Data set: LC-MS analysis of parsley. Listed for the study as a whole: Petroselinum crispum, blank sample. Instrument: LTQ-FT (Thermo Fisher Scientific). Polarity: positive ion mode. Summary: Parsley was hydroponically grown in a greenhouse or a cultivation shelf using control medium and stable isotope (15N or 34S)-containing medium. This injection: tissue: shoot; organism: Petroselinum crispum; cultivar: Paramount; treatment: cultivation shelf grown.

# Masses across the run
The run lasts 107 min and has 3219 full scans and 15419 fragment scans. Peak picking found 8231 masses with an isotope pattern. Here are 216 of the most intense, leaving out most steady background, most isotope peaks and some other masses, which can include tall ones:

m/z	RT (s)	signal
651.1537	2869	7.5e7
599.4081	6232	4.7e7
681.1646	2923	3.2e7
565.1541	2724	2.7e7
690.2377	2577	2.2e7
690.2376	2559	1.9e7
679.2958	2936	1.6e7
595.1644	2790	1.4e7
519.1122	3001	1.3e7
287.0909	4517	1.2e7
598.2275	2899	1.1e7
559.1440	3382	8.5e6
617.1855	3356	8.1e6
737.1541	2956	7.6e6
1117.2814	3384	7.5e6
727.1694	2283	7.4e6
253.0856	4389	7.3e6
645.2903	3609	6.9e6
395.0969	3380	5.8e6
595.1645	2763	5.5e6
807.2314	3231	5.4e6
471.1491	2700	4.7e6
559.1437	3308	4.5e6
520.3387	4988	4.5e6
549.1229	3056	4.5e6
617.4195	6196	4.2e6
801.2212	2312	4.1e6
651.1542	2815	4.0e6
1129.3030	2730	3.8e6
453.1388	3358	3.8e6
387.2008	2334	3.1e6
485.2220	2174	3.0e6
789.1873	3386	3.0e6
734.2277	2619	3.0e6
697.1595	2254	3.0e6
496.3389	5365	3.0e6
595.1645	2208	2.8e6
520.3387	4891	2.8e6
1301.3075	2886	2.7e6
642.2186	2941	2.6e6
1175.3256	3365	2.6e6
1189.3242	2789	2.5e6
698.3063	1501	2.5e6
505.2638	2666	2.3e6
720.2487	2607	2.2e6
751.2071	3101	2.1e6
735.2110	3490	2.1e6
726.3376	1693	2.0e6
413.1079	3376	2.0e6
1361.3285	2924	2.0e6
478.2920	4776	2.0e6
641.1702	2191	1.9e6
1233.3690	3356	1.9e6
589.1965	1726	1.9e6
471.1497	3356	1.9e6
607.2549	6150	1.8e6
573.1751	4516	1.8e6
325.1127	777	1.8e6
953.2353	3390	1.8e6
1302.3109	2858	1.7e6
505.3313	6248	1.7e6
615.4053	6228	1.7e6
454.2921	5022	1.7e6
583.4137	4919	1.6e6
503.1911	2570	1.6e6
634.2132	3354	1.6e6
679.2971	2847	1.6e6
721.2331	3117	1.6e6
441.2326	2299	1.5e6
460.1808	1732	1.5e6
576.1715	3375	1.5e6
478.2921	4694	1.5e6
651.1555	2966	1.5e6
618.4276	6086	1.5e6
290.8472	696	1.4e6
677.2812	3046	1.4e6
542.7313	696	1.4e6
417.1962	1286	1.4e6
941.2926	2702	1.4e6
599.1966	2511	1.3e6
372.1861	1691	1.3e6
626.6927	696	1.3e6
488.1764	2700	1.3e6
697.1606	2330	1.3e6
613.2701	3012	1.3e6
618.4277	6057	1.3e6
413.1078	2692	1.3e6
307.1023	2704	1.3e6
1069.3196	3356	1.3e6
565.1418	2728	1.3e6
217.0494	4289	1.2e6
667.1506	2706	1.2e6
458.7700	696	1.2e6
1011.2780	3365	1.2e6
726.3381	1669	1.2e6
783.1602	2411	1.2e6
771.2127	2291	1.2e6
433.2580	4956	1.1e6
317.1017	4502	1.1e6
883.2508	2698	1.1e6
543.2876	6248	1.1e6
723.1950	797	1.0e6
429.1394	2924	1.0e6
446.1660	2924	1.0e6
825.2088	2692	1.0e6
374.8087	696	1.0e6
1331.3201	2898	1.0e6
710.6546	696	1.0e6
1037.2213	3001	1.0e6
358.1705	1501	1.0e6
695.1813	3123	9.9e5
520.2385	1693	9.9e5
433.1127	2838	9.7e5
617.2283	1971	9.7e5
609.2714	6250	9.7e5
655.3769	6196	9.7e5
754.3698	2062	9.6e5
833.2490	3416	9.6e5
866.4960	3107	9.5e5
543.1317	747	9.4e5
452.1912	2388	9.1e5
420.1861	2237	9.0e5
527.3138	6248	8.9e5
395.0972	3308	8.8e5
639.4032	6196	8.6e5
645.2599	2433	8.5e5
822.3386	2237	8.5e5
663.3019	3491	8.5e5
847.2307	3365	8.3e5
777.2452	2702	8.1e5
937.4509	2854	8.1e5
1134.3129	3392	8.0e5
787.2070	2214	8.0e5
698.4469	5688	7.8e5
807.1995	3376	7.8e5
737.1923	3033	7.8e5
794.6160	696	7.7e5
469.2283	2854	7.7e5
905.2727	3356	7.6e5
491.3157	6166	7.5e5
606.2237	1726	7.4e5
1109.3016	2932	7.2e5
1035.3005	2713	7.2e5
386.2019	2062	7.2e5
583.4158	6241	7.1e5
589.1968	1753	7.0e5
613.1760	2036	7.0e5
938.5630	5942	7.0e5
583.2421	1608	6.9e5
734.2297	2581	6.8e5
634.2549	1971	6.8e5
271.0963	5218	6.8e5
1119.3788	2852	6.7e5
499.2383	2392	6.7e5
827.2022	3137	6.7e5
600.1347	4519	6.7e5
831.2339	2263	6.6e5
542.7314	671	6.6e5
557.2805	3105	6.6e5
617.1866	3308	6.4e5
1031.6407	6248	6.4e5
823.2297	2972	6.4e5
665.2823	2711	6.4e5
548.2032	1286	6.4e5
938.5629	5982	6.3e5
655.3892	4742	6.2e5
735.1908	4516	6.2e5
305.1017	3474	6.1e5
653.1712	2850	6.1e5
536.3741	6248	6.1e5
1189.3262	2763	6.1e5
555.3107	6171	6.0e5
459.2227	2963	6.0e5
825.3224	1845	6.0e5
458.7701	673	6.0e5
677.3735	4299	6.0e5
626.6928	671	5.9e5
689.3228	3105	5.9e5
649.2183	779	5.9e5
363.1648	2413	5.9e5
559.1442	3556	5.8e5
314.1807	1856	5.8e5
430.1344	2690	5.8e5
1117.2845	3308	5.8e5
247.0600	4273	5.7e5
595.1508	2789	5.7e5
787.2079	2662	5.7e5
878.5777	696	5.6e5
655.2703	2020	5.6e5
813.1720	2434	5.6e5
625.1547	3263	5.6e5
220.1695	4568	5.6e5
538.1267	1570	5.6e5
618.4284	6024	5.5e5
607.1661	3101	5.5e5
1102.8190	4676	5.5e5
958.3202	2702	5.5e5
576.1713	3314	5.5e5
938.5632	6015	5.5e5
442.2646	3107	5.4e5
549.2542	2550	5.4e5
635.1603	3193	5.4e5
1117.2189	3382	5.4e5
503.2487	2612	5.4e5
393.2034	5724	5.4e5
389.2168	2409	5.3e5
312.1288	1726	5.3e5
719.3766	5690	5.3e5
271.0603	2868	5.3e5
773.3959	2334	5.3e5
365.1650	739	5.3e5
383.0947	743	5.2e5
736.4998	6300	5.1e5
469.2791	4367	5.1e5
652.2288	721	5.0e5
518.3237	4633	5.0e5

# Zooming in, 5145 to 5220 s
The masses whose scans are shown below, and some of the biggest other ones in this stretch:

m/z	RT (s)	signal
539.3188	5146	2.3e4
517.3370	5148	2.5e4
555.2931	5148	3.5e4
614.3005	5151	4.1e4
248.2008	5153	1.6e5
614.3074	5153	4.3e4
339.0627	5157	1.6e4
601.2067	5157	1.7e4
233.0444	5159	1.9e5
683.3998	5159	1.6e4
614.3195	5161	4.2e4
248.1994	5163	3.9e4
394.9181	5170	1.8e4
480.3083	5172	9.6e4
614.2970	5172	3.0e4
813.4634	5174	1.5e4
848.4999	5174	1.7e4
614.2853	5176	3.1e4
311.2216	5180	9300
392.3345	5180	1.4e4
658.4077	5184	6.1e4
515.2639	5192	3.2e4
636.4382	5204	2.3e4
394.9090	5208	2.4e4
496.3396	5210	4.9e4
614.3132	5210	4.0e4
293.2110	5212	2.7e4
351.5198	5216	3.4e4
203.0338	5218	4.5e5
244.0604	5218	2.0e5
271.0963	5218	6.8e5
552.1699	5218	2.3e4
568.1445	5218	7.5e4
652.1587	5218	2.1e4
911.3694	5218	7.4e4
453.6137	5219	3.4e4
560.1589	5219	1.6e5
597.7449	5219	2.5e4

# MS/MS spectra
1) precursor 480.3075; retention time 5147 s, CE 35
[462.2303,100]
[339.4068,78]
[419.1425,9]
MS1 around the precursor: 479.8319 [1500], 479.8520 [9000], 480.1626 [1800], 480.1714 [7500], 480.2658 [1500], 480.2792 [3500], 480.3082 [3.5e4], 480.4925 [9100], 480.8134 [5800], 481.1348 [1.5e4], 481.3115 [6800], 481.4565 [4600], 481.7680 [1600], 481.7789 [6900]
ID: Ion formula probably C23H47NO7P+. Some main peaks are unassigned, so the spectrum may be mixed. The spectrum may be mixed.

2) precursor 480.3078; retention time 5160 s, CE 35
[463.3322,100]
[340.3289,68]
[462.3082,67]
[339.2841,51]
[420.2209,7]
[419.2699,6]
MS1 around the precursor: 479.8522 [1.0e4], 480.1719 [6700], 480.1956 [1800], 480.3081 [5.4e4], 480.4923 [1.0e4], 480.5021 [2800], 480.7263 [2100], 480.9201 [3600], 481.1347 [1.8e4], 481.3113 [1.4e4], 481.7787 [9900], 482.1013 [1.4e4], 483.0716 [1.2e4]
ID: Ion formula probably C23H47NO7P+. Some main peaks are unassigned, so the spectrum may be mixed.

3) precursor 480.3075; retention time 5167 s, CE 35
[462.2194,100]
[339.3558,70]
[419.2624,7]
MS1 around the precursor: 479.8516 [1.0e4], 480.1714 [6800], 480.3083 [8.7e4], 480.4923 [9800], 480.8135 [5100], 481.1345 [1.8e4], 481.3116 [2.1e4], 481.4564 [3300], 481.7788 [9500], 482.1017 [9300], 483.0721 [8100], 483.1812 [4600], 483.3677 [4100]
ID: The ion is C23H47NO7P+. This scan alone may not settle the call. Some main peaks are unassigned, so the spectrum may be mixed.

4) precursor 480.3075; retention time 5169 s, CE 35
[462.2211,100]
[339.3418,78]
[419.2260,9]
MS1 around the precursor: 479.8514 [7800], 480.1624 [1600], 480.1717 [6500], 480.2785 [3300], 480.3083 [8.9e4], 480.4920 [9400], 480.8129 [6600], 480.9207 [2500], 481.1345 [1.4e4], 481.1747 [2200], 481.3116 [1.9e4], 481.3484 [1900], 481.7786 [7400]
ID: The ion is C23H47NO7P+. This scan alone may not settle the call. Some main peaks are unassigned, so the spectrum may be mixed.

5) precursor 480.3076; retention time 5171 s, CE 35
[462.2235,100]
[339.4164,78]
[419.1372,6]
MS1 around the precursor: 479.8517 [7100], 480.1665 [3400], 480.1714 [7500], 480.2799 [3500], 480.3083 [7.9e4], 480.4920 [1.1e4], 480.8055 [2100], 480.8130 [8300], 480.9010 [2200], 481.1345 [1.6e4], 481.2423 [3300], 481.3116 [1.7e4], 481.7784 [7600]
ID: The ion is C23H47NO7P+. This scan alone may not settle the call. Some main peaks are unassigned, so the spectrum may be mixed.

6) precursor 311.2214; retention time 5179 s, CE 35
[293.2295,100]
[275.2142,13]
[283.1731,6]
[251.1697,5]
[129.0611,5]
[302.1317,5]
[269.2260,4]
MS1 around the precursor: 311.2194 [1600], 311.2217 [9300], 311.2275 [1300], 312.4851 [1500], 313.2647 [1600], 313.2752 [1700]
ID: Ion formula probably C18H31O4+. This ion alone may not settle the call. Some main peaks are unassigned, so the spectrum may be mixed.

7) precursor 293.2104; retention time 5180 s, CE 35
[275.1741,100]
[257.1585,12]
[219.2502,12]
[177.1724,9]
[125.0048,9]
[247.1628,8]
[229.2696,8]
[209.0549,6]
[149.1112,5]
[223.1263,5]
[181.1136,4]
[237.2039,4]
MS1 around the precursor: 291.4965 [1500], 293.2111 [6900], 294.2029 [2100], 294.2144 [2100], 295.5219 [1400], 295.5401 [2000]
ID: Ion formula probably C18H29O3+. This scan alone may not settle the call. Some main peaks are unassigned, so the spectrum may be mixed.

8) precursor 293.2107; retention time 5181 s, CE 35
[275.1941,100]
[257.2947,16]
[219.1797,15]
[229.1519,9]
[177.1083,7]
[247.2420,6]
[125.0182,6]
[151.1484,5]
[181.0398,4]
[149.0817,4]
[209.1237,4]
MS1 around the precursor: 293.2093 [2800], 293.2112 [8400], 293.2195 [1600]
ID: Ion formula probably C18H29O3+. This scan alone may not settle the call. Some main peaks are unassigned, so the spectrum may be mixed.

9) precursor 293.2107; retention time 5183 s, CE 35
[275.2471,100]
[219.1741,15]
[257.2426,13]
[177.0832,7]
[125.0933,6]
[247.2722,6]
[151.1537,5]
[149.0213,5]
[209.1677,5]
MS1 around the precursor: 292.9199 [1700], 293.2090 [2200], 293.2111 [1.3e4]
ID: Ion formula probably C18H29O3+. This scan alone may not settle the call. Some main peaks are unassigned, so the spectrum may be mixed.

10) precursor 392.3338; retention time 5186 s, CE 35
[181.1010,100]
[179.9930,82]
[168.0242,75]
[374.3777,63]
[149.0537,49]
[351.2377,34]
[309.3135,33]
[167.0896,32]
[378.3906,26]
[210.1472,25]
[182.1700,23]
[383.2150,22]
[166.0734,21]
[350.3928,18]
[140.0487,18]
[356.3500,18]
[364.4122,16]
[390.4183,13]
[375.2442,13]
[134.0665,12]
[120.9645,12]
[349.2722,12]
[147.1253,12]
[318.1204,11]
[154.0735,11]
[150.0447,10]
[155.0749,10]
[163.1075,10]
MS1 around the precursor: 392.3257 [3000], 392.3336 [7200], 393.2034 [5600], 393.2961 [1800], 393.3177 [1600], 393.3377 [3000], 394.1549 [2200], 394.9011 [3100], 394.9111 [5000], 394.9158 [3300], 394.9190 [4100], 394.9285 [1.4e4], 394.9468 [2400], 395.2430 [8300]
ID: By mass alone: 163.1075 C6H15N2O3+. No formula scored well. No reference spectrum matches.

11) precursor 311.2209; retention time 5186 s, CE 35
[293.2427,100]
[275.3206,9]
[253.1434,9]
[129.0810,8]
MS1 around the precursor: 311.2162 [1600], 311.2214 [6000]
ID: Ion formula probably C18H31O4+. This ion alone may not settle the call. Some main peaks are unassigned, so the spectrum may be mixed.

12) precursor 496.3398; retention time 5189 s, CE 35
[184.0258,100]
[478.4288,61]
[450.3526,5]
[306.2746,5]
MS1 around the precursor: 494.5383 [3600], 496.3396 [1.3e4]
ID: Ion formula probably C24H51NO7P+. This scan alone may not settle the call.

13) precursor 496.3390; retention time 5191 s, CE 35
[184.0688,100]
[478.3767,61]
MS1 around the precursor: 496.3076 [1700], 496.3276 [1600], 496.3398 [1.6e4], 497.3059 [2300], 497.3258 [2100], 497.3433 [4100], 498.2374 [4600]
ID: Ion formula probably C24H51NO7P+.

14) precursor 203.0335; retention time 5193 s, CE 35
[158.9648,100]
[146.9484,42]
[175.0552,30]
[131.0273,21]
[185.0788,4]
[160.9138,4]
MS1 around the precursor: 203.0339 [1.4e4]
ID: Reads as inorganic or metal-containing ion. (p = 0.80)

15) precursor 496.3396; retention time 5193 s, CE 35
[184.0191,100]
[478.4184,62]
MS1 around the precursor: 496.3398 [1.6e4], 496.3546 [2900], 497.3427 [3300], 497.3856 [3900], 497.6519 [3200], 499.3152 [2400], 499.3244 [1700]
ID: Ion formula probably C24H51NO7P+. This scan alone may not settle the call. Some main peaks are unassigned, so the spectrum may be mixed.

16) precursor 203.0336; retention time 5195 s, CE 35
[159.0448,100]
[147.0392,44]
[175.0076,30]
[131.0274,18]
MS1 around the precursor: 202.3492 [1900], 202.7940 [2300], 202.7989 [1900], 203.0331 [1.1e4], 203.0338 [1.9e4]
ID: Tentatively Bergaptol, O=c1ccc2c(O)c3ccoc3cc2o1 (C11H6O4, [M+H]+). (p = 0.56) The spectrum may be mixed.
Fragment ions: 159.0448 C10H7O2+ (CO2 lost)
Chance of each structure for C11H6O4 [M+H]+: Bergaptol, O=c1ccc2c(O)c3ccoc3cc2o1: 0.56; Isobergaptol, O=c1ccc2c(O)cc3occc3c2o1: 0.04; Heratomol, O=c1ccc2cc(O)c3occc3c2o1: 0.03; other: 0.37

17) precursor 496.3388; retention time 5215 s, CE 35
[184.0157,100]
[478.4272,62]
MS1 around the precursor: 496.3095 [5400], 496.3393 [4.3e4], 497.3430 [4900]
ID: Ion formula probably C24H51NO7P+. This scan alone may not settle the call. (p = 0.88).
Fragment ions: 184.0157 C7H7NO3P+

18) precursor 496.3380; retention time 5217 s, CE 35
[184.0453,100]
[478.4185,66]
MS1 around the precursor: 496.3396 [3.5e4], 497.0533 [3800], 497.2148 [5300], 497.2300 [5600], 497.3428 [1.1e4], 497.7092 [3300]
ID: Ion formula probably C24H51NO7P+. This scan alone may not settle the call.

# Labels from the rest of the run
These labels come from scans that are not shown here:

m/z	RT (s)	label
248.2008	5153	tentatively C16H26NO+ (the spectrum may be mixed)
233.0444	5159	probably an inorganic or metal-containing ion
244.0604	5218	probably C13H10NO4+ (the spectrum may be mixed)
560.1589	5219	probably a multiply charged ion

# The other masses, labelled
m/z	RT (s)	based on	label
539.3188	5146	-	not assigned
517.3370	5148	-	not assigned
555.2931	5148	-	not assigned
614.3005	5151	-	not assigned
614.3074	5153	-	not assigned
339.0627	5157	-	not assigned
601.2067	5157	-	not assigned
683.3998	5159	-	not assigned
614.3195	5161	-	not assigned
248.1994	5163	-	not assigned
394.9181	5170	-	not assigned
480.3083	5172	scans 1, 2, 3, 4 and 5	tentatively C23H47NO7P+ (the spectrum may be mixed)
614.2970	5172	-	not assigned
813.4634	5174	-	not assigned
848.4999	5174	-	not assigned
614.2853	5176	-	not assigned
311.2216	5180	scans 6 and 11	tentatively C18H31O4+ (the spectrum may be mixed)
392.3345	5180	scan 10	not assigned
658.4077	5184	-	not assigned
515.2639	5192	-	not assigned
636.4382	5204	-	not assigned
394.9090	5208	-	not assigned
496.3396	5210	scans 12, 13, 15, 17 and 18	tentatively C24H51NO7P+
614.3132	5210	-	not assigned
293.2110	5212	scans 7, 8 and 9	tentatively C18H29O3+ (the spectrum may be mixed)
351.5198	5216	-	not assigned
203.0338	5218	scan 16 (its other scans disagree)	tentatively Bergaptol, C11H6O4 [M+H]+ (the spectrum may be mixed)
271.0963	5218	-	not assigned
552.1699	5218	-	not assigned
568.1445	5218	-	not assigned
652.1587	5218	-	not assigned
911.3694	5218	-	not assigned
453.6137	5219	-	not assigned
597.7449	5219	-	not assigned